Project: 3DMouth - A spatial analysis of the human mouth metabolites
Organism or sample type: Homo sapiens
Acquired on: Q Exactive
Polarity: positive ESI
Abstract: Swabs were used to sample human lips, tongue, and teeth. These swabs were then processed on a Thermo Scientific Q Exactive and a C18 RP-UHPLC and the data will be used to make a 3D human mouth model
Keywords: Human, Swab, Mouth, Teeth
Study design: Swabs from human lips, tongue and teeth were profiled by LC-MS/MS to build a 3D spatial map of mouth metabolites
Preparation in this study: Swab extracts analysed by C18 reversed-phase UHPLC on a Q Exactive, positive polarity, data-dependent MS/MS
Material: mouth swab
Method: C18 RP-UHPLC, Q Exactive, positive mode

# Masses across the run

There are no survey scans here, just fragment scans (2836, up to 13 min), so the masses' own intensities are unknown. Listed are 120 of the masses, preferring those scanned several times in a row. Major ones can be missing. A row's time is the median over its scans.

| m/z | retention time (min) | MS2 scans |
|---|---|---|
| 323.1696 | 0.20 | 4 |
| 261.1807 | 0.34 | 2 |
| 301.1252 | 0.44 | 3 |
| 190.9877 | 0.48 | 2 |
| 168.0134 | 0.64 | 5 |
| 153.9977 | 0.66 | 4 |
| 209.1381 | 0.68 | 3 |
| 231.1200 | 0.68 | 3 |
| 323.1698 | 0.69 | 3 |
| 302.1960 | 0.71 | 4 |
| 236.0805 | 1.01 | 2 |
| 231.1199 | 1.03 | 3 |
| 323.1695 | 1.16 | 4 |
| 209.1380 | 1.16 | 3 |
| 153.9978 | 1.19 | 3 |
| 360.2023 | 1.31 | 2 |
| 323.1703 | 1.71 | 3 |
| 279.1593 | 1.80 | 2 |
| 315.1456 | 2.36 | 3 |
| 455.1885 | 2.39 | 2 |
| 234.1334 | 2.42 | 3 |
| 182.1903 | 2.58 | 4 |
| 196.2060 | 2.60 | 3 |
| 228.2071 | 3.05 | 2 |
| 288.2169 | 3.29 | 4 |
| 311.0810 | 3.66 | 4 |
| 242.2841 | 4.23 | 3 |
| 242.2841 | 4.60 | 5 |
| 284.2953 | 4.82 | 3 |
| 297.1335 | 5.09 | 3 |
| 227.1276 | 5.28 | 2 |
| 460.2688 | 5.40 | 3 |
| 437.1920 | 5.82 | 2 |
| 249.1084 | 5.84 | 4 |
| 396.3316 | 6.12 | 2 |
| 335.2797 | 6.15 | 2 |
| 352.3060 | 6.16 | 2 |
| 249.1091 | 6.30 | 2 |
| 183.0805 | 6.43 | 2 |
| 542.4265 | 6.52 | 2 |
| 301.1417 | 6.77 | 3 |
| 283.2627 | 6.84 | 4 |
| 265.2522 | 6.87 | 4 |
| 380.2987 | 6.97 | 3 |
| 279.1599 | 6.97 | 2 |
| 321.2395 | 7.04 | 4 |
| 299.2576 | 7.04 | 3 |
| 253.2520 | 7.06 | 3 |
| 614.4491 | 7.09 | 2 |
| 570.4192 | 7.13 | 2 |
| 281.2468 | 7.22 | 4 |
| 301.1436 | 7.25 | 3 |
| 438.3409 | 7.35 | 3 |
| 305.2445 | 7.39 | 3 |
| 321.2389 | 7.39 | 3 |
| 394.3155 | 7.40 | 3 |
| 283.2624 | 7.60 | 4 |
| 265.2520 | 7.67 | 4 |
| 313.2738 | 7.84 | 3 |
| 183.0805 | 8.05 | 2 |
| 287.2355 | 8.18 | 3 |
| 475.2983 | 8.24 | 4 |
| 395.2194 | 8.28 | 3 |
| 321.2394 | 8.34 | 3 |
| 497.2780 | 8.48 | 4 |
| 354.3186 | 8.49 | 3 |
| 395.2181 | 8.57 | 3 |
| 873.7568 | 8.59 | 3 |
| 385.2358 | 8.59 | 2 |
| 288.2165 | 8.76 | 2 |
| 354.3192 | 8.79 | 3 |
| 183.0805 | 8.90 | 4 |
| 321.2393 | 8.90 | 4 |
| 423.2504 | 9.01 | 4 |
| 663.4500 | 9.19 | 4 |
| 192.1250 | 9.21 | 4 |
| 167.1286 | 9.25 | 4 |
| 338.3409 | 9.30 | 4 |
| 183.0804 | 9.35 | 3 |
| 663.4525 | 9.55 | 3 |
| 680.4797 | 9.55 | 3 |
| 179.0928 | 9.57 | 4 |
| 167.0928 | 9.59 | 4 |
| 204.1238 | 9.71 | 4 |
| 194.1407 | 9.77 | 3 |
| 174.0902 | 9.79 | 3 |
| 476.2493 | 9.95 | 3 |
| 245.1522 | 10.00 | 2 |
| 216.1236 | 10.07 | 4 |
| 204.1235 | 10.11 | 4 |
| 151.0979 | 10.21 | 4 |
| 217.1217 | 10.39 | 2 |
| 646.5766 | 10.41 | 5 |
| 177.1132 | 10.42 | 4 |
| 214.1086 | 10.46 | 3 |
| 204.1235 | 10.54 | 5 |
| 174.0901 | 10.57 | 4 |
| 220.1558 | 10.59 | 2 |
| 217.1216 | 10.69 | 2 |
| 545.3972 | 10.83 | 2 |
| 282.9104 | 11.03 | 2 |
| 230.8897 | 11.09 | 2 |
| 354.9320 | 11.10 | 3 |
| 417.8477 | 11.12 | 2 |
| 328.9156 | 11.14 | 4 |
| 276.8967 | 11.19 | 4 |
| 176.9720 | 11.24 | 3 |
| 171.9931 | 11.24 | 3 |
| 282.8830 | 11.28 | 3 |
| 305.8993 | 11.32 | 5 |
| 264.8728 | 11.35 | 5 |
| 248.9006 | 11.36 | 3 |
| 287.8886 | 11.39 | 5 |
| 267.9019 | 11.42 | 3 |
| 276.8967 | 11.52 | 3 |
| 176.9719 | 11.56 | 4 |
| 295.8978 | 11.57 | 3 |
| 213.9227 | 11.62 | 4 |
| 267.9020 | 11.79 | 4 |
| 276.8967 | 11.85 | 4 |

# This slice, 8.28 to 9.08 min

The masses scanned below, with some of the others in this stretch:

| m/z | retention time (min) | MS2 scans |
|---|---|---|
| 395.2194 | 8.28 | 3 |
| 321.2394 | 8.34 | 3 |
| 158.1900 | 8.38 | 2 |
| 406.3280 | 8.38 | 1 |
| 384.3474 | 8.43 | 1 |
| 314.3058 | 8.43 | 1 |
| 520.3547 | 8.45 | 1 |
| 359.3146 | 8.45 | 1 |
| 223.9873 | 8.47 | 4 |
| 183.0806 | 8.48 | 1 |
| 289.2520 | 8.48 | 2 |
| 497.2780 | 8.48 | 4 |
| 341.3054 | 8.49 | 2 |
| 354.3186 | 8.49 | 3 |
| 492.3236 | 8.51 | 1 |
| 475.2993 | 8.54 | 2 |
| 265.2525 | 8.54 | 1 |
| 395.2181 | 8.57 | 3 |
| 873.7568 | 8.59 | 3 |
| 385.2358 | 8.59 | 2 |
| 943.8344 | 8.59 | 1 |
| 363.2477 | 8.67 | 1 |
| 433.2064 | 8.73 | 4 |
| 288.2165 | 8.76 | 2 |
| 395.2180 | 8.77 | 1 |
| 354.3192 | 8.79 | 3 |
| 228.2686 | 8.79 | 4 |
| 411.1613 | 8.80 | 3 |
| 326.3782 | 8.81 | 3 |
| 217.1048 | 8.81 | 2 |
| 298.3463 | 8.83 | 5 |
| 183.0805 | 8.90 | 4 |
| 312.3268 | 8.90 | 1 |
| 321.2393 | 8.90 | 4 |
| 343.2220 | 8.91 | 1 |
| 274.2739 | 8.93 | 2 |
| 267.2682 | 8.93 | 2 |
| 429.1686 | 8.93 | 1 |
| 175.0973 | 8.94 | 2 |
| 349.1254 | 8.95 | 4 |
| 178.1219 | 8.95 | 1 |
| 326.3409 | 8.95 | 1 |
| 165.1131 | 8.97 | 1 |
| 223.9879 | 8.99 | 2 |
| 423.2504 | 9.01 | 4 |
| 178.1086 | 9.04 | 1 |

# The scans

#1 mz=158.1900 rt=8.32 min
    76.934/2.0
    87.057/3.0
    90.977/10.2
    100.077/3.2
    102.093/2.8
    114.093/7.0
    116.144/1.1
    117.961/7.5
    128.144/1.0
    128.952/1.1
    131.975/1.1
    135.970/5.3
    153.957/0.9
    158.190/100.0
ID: Precursor loses C3H6 to 116.144. Low-mass fragments fit 128.144 C8H18N+, 116.144 C7H18N+.

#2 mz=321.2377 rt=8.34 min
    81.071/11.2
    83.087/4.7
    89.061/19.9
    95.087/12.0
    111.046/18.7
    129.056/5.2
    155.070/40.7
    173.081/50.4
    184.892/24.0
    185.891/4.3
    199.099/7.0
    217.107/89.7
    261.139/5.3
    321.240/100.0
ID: Best ion formula, uncertain: C18H34NaO3+. A better scan would help confirm this.

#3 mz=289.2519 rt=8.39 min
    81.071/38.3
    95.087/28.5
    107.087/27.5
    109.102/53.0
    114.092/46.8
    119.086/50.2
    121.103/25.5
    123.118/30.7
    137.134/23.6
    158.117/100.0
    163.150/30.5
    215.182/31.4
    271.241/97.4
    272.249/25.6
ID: C20H33O+; most likely C20H32O as [M+H]+. No structure assigned.
Peaks: m/z 81.071 C6H9+; m/z 95.087 C7H11+; m/z 107.087 C8H11+; m/z 109.102 C8H13+; m/z 119.086 C9H11+; m/z 121.103 C9H13+; m/z 123.118 C9H15+; m/z 137.134 C10H17+; m/z 163.150 C12H19+; m/z 215.182 C16H23+ (loss of C4H10O); m/z 271.241 C20H31+ (loss of H2O)

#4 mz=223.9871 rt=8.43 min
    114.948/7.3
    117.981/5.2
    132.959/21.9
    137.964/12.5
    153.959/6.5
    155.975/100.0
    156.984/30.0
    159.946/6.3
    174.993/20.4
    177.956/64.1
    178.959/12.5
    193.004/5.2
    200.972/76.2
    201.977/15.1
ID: Likely inorganic or metal-containing ion.

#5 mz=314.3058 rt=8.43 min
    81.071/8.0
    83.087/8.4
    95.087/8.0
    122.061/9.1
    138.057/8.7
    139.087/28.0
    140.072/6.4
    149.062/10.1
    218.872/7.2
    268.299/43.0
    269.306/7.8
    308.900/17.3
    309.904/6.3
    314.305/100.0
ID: Best ion formula, uncertain: C19H40NO2+. This spectrum alone may not be enough to confirm it.

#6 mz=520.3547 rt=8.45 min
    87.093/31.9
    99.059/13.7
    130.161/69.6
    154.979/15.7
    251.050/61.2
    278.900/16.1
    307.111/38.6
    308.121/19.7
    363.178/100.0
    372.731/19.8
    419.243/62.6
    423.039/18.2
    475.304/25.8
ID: Low-mass fragments fit 130.161 C8H20N+, 87.093 C4H11N2+.

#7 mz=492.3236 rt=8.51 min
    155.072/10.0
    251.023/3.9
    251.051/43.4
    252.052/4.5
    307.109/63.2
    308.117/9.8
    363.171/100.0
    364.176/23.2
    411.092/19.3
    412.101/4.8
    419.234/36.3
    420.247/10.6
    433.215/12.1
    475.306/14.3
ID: [M+NH4]+ of C28H43O4P; best candidate, uncertain: bis(2,4-ditert-butylphenyl) hydrogen phosphate, CC(C)(C)c1ccc(OP(=O)(O)Oc2ccc(C(C)(C)C)cc2C(C)(C)C)c(C(C)(C)C)c1. Likely class: Organic phosphoric acids and derivatives.
Ranked candidates for C28H43O4P [M+NH4]+: 0.62 bis(2,4-ditert-butylphenyl) hydrogen phosphate, CC(C)(C)c1ccc(OP(=O)(O)Oc2ccc(C(C)(C)C)cc2C(C)(C)C)c(C(C)(C)C)c1; 0.04 bis(2,6-ditert-butylphenyl) hydrogen phosphate, CC(C)(C)c1cccc(C(C)(C)C)c1OP(=O)(O)Oc1c(C(C)(C)C)cccc1C(C)(C)C; 0.03 bis(3,5-ditert-butylphenyl) hydrogen phosphate, CC(C)(C)c1cc(OP(=O)(O)Oc2cc(C(C)(C)C)cc(C(C)(C)C)c2)cc(C(C)(C)C)c1; 0.31 not listed
Peaks: m/z 307.109 C16H20O4P+; m/z 363.171 C20H28O4P+; m/z 419.234 C24H36O4P+ (loss of C4H11N)

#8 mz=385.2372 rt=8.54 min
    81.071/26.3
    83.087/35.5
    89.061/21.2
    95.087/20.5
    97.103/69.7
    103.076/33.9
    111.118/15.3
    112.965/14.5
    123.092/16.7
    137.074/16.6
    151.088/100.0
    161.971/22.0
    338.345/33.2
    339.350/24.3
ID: Best ion formula, uncertain: C22H34NaO4+. A better scan would help confirm this.

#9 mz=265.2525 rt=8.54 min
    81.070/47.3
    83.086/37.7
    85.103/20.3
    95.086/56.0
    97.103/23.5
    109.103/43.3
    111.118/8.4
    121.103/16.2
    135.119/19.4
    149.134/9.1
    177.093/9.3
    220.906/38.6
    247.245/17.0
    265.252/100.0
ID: Best ion formula, uncertain: C18H33O+. A better scan would help confirm this.
Peaks: m/z 81.070 C6H9+; m/z 83.086 C6H11+; m/z 85.103 C6H13+; m/z 95.086 C7H11+; m/z 97.103 C7H13+; m/z 109.103 C8H13+; m/z 111.118 C8H15+; m/z 121.103 C9H13+; m/z 135.119 C10H15+; m/z 149.134 C11H17+; m/z 247.245 C18H31+ (loss of H2O); m/z 265.252 precursor

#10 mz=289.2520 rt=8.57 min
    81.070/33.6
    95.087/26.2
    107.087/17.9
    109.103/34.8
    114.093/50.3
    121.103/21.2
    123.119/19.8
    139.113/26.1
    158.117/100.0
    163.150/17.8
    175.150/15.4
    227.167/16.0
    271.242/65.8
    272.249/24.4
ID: C20H33O+; most likely C20H32O as [M+H]+. No structure assigned.
Peaks: m/z 81.070 C6H9+; m/z 95.087 C7H11+; m/z 107.087 C8H11+; m/z 109.103 C8H13+; m/z 121.103 C9H13+; m/z 123.119 C9H15+; m/z 139.113 C9H15O+; m/z 163.150 C12H19+; m/z 175.150 C13H19+; m/z 271.242 C20H31+ (loss of H2O)

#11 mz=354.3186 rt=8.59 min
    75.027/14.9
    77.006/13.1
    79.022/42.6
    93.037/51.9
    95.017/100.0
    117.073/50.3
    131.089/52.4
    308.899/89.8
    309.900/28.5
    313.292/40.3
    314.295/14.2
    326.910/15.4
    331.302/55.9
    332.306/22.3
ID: No annotation.

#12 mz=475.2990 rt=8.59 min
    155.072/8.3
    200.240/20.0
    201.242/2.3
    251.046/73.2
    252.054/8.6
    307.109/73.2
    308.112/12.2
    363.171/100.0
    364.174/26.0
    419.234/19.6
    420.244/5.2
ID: Appears at about the same time as scan 7, and together they fit one molecule, C28H43O4P, as [M+NH4]+ there and [M+H]+ here. That would make the ion C28H44O4P+.
Peaks: m/z 251.046 C12H12O4P+; m/z 307.109 C16H20O4P+; m/z 363.171 C20H28O4P+; m/z 419.234 C24H36O4P+ (loss of C4H8)

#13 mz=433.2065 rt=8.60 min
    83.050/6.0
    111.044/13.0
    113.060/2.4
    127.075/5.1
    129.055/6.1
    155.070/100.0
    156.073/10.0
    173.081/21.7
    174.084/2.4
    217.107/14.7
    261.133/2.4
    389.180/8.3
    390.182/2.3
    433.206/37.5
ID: [M+H]+ of C20H32O10; best candidate, uncertain: 1,4,7,14,17,20-hexaoxacyclohexacosane-8,13,21,26-tetrone, O=C1CCCCC(=O)OCCOCCOC(=O)CCCCC(=O)OCCOCCO1. Likely class: Carboxylic acids and derivatives.
Ranked candidates for C20H32O10 [M+H]+: 0.67 1,4,7,14,17,20-hexaoxacyclohexacosane-8,13,21,26-tetrone, O=C1CCCCC(=O)OCCOCCOC(=O)CCCCC(=O)OCCOCCO1; 0.33 not listed
Peaks: m/z 83.050 C5H7O+; m/z 111.044 C6H7O2+; m/z 127.075 C7H11O2+; m/z 129.055 C6H9O3+; m/z 155.070 C8H11O3+; m/z 173.081 C8H13O4+; m/z 217.107 C10H17O5+; m/z 389.180 C18H29O9+ (loss of C2H4O); m/z 433.206 precursor

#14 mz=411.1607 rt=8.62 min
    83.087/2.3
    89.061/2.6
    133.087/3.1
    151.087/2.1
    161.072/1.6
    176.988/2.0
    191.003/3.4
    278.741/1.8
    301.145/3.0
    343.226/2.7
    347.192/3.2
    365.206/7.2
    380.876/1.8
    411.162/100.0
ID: Best ion formula, uncertain: C18H28NaO9+. This ion alone may not settle the call.

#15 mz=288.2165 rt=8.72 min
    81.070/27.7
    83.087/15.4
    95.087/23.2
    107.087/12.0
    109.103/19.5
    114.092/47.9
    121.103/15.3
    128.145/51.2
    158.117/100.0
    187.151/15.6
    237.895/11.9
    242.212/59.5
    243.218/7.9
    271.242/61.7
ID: Best ion formula, uncertain: C15H30NO4+.
Peaks: m/z 81.070 C6H9+; m/z 83.087 C6H11+; m/z 95.087 C7H11+; m/z 107.087 C8H11+; m/z 109.103 C8H13+; m/z 114.092 C6H12NO+; m/z 121.103 C9H13+; m/z 128.145 C8H18N+; m/z 158.117 C8H16NO2+; m/z 187.151 C14H19+; m/z 242.212 C14H28NO2+ (loss of CH2O2)

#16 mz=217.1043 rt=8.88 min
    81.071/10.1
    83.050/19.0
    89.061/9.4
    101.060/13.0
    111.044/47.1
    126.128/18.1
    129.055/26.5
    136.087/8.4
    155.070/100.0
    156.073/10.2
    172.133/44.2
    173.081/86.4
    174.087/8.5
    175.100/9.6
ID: Best ion formula, uncertain: C9H14N4NaO+. Likely class: Carboxylic acids and derivatives.
Peaks: m/z 81.071 C6H9+; m/z 83.050 C5H7O+; m/z 136.087 C7H10N3+ (loss of C2H4NNaO); m/z 173.081 C7H10N4Na+ (loss of C2H4O); m/z 175.100 C9H11N4+

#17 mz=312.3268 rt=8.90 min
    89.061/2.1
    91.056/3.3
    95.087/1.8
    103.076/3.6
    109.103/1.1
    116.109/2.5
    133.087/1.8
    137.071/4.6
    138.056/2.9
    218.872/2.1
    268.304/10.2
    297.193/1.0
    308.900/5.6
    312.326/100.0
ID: C20H42NO+; most likely C20H41NO as [M+H]+. No structure assigned.

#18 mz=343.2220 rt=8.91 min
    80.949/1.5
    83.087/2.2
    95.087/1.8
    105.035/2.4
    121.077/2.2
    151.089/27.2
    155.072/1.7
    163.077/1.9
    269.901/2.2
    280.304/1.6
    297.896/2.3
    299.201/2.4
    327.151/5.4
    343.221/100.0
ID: Best ion formula, uncertain: C20H32NaO3+. A better scan would help confirm this.

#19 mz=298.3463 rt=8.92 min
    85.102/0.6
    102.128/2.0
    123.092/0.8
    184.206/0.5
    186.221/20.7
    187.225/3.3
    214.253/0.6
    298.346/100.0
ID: Ion formula C20H44N+; adduct and structure open. Likely class: Organonitrogen compounds.
Peaks: m/z 102.128 C6H16N+; m/z 186.221 C12H28N+; m/z 298.346 precursor

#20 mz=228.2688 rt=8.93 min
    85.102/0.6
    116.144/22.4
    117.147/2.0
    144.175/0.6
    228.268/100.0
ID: Ion formula C15H34N+; adduct and structure open. Likely class: Organonitrogen compounds.
Peaks: m/z 116.144 C7H18N+; m/z 228.268 precursor

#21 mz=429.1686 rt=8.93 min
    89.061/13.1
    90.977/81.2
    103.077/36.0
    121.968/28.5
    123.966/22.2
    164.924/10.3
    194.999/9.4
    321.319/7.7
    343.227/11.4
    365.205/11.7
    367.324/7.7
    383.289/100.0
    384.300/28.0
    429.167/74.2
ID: Low-mass fragments fit 89.061 C4H9O2+.

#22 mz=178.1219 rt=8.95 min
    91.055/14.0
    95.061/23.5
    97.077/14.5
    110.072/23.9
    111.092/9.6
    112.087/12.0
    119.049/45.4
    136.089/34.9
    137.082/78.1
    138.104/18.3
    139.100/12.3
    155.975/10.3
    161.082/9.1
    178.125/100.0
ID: Ion formula C11H16NO+; adduct and structure open.
Ranked candidates for C11H16NO [M]+: 0.07 trimethyl-(4-methylbenzoyl)azanium, Cc1ccc(C(=O)[N+](C)(C)C)cc1; 0.06 (2-formylphenyl)methyl-trimethylazanium, C[N+](C)(C)Cc1ccccc1C=O; 0.05 [(E)-2-(4-hydroxyphenyl)ethenyl]-trimethylazanium, C[N+](C)(C)C=Cc1ccc(O)cc1; 0.82 not listed
Peaks: m/z 91.055 C7H7+ (loss of C4H9NO); m/z 119.049 C8H7O+ (loss of C3H9N); m/z 178.125 precursor

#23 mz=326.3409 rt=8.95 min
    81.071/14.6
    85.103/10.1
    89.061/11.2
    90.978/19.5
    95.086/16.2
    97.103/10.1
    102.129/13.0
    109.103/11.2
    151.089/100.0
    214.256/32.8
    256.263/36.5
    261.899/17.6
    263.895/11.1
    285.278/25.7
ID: Best ion formula, uncertain: C21H44NO+.

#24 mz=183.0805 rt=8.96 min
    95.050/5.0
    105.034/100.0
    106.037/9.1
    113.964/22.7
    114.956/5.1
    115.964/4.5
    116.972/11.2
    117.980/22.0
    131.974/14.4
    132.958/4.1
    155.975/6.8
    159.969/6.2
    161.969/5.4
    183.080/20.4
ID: Ion formula C11H12NaO+; adduct and structure open. This ion alone may not settle the call.
Peaks: m/z 95.050 C6H7O+ (loss of C5H5Na); m/z 105.034 C7H5O+ (loss of C4H7Na); m/z 183.080 precursor

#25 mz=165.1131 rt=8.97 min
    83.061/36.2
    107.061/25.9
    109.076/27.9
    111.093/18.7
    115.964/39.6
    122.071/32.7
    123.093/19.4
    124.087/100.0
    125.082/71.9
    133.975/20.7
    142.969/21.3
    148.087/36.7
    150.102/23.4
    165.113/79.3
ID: Best ion formula, uncertain: C8H13N4+. A better scan would help confirm this.
Peaks: m/z 83.061 C4H7N2+ (loss of C4H6N2); m/z 107.061 C6H7N2+ (loss of C2H6N2); m/z 109.076 C6H9N2+ (loss of C2H4N2); m/z 111.093 C6H11N2+ (loss of C2H2N2); m/z 122.071 C6H8N3+ (loss of C2H5N); m/z 123.093 C7H11N2+ (loss of CH2N2); m/z 124.087 C6H10N3+ (loss of C2H3N); m/z 125.082 C5H9N4+ (loss of C3H4); m/z 148.087 C8H10N3+ (loss of NH3); m/z 165.113 precursor

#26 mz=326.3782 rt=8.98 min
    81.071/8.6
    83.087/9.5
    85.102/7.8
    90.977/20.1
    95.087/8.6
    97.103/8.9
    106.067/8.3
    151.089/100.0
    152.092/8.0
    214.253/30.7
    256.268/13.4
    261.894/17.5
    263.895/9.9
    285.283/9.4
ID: Best ion formula, uncertain: C22H48N+. This spectrum alone may not be enough to confirm it.

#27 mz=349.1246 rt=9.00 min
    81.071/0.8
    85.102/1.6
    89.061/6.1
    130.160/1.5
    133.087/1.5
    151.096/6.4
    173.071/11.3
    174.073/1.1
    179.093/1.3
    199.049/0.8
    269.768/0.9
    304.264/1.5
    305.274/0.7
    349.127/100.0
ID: Low-mass fragments fit 130.160 C8H20N+, 89.061 C4H9O2+, 85.102 C6H13+, 81.071 C6H9+. Commonly read as 89.061 (polyethylene glycol unit), though other structures fit. Candidate ion formulas, none certain: C13H21N2O9+ 0.45.

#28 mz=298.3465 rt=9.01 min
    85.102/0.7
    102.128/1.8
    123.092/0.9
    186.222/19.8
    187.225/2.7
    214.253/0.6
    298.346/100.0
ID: Ion formula C20H44N+; adduct and structure open. Likely class: Organonitrogen compounds.
Peaks: m/z 102.128 C6H16N+; m/z 186.222 C12H28N+; m/z 298.346 precursor

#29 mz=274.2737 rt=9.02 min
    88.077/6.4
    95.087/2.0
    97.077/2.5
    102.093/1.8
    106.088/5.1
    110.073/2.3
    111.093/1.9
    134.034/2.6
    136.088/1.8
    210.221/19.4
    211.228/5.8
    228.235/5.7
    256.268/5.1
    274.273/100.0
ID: Best ion formula, uncertain: C16H36NO2+. A better scan would help confirm this.
Ranked candidates: 0.19 Palmitic acid, CCCCCCCCCCCCCCCC(=O)O as [M+NH4]+; 0.07 Lauryldiethanolamine, CCCCCCCCCCCCN(CCO)CCO as [M+H]+; 0.74 not listed
Peaks: m/z 88.077 C4H10NO+; m/z 95.087 C7H11+; m/z 102.093 C5H12NO+; m/z 106.088 C4H12NO2+; m/z 210.221 C14H28N+; m/z 228.235 C14H30NO+ (loss of C2H6O); m/z 274.273 precursor

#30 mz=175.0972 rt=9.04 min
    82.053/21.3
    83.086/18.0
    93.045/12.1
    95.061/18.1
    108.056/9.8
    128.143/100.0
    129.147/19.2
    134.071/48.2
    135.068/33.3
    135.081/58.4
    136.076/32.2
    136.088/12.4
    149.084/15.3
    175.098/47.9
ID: Low-mass fragments fit 83.086 C6H11+.

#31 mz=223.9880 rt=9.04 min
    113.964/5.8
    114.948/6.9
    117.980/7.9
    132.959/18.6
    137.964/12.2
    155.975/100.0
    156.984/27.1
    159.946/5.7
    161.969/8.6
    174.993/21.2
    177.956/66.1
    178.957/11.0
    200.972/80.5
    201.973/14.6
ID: Likely inorganic or metal-containing ion.

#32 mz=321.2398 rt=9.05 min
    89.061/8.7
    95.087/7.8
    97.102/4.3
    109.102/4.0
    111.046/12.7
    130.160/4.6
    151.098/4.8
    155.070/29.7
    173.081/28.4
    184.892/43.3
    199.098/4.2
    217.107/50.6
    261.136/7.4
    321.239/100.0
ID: Best ion formula, uncertain: C18H34NaO3+. A better scan would help confirm this.

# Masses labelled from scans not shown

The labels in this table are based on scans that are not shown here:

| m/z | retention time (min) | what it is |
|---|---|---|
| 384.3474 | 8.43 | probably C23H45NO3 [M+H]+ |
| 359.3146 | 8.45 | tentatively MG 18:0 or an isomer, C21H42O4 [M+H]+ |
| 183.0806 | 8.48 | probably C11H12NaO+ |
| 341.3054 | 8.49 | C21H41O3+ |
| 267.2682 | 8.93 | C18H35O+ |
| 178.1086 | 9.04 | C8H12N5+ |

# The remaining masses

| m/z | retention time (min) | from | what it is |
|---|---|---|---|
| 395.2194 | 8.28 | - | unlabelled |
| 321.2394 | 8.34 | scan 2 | tentatively C18H34NaO3+ |
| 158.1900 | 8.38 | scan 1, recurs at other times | unlabelled (perhaps background, or a peak's tail) |
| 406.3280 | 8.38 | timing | probably [M+Na]+ of the molecule that gives 384.3474 (C23H45NO3) |
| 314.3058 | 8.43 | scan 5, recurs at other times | tentatively C19H40NO2+ (perhaps background, or a peak's tail) |
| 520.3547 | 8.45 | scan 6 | unlabelled |
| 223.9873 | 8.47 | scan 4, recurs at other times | probably an inorganic or metal-containing ion (perhaps background, or a peak's tail) |
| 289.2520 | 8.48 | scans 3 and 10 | probably C20H32O [M+H]+ |
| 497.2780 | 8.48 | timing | probably [M+Na]+ of the molecule that gives 492.3236 (C28H43O4P), usually a lab contaminant |
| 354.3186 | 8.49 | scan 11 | unlabelled |
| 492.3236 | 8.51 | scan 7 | tentatively bis(2,4-ditert-butylphenyl) hydrogen phosphate, C28H43O4P [M+NH4]+, usually a lab contaminant |
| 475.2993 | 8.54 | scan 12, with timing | probably [M+H]+ of the molecule that gives 492.3236 (C28H43O4P), usually a lab contaminant |
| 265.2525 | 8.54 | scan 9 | tentatively C18H33O+ |
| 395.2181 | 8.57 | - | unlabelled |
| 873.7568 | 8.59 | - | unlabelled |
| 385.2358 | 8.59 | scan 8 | tentatively C22H34NaO4+ |
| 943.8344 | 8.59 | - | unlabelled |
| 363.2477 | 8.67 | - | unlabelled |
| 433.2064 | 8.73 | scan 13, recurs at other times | tentatively 1,4,7,14,17,20-hexaoxacyclohexacosane-8,13,21,26-tetrone, C20H32O10 [M+H]+, usually a lab contaminant (perhaps background, or a peak's tail) |
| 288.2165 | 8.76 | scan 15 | tentatively C15H30NO4+ |
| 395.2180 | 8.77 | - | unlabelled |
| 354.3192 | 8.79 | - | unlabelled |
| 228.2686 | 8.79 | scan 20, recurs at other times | C15H34N+ (perhaps background, or a peak's tail) |
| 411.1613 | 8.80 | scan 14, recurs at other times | tentatively C18H28NaO9+ (perhaps background, or a peak's tail) |
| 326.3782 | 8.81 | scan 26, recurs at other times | tentatively C22H48N+ (perhaps background, or a peak's tail) |
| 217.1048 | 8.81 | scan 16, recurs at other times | tentatively C9H14N4NaO+ (perhaps background, or a peak's tail) |
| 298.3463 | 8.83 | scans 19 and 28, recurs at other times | C20H44N+ (perhaps background, or a peak's tail) |
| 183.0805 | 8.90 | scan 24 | probably C11H12NaO+ |
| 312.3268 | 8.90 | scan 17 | probably C20H41NO [M+H]+ |
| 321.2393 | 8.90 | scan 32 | tentatively C18H34NaO3+ |
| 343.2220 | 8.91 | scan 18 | tentatively C20H32NaO3+ |
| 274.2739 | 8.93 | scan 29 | tentatively C16H36NO2+ |
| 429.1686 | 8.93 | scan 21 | unlabelled |
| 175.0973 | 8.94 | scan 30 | unlabelled |
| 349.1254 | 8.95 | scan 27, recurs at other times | unlabelled (perhaps background, or a peak's tail) |
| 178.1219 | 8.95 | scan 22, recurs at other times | C11H16NO+ (perhaps background, or a peak's tail) |
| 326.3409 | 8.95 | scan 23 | tentatively C21H44NO+ |
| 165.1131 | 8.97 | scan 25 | tentatively C8H13N4+ |
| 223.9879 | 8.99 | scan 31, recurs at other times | probably an inorganic or metal-containing ion (perhaps background, or a peak's tail) |
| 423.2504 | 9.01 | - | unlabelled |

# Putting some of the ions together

- At 8.43 min, 2 masses probably come from one molecule, C23H45NO3: 384.3474 [M+H]+ and 406.3280 [M+Na]+.
- At 8.51 min, 3 masses probably come from one molecule, tentatively bis(2,4-ditert-butylphenyl) hydrogen phosphate (C28H43O4P), usually a lab contaminant: 492.3236 [M+NH4]+, 475.2993 [M+H]+ and 497.2780 [M+Na]+.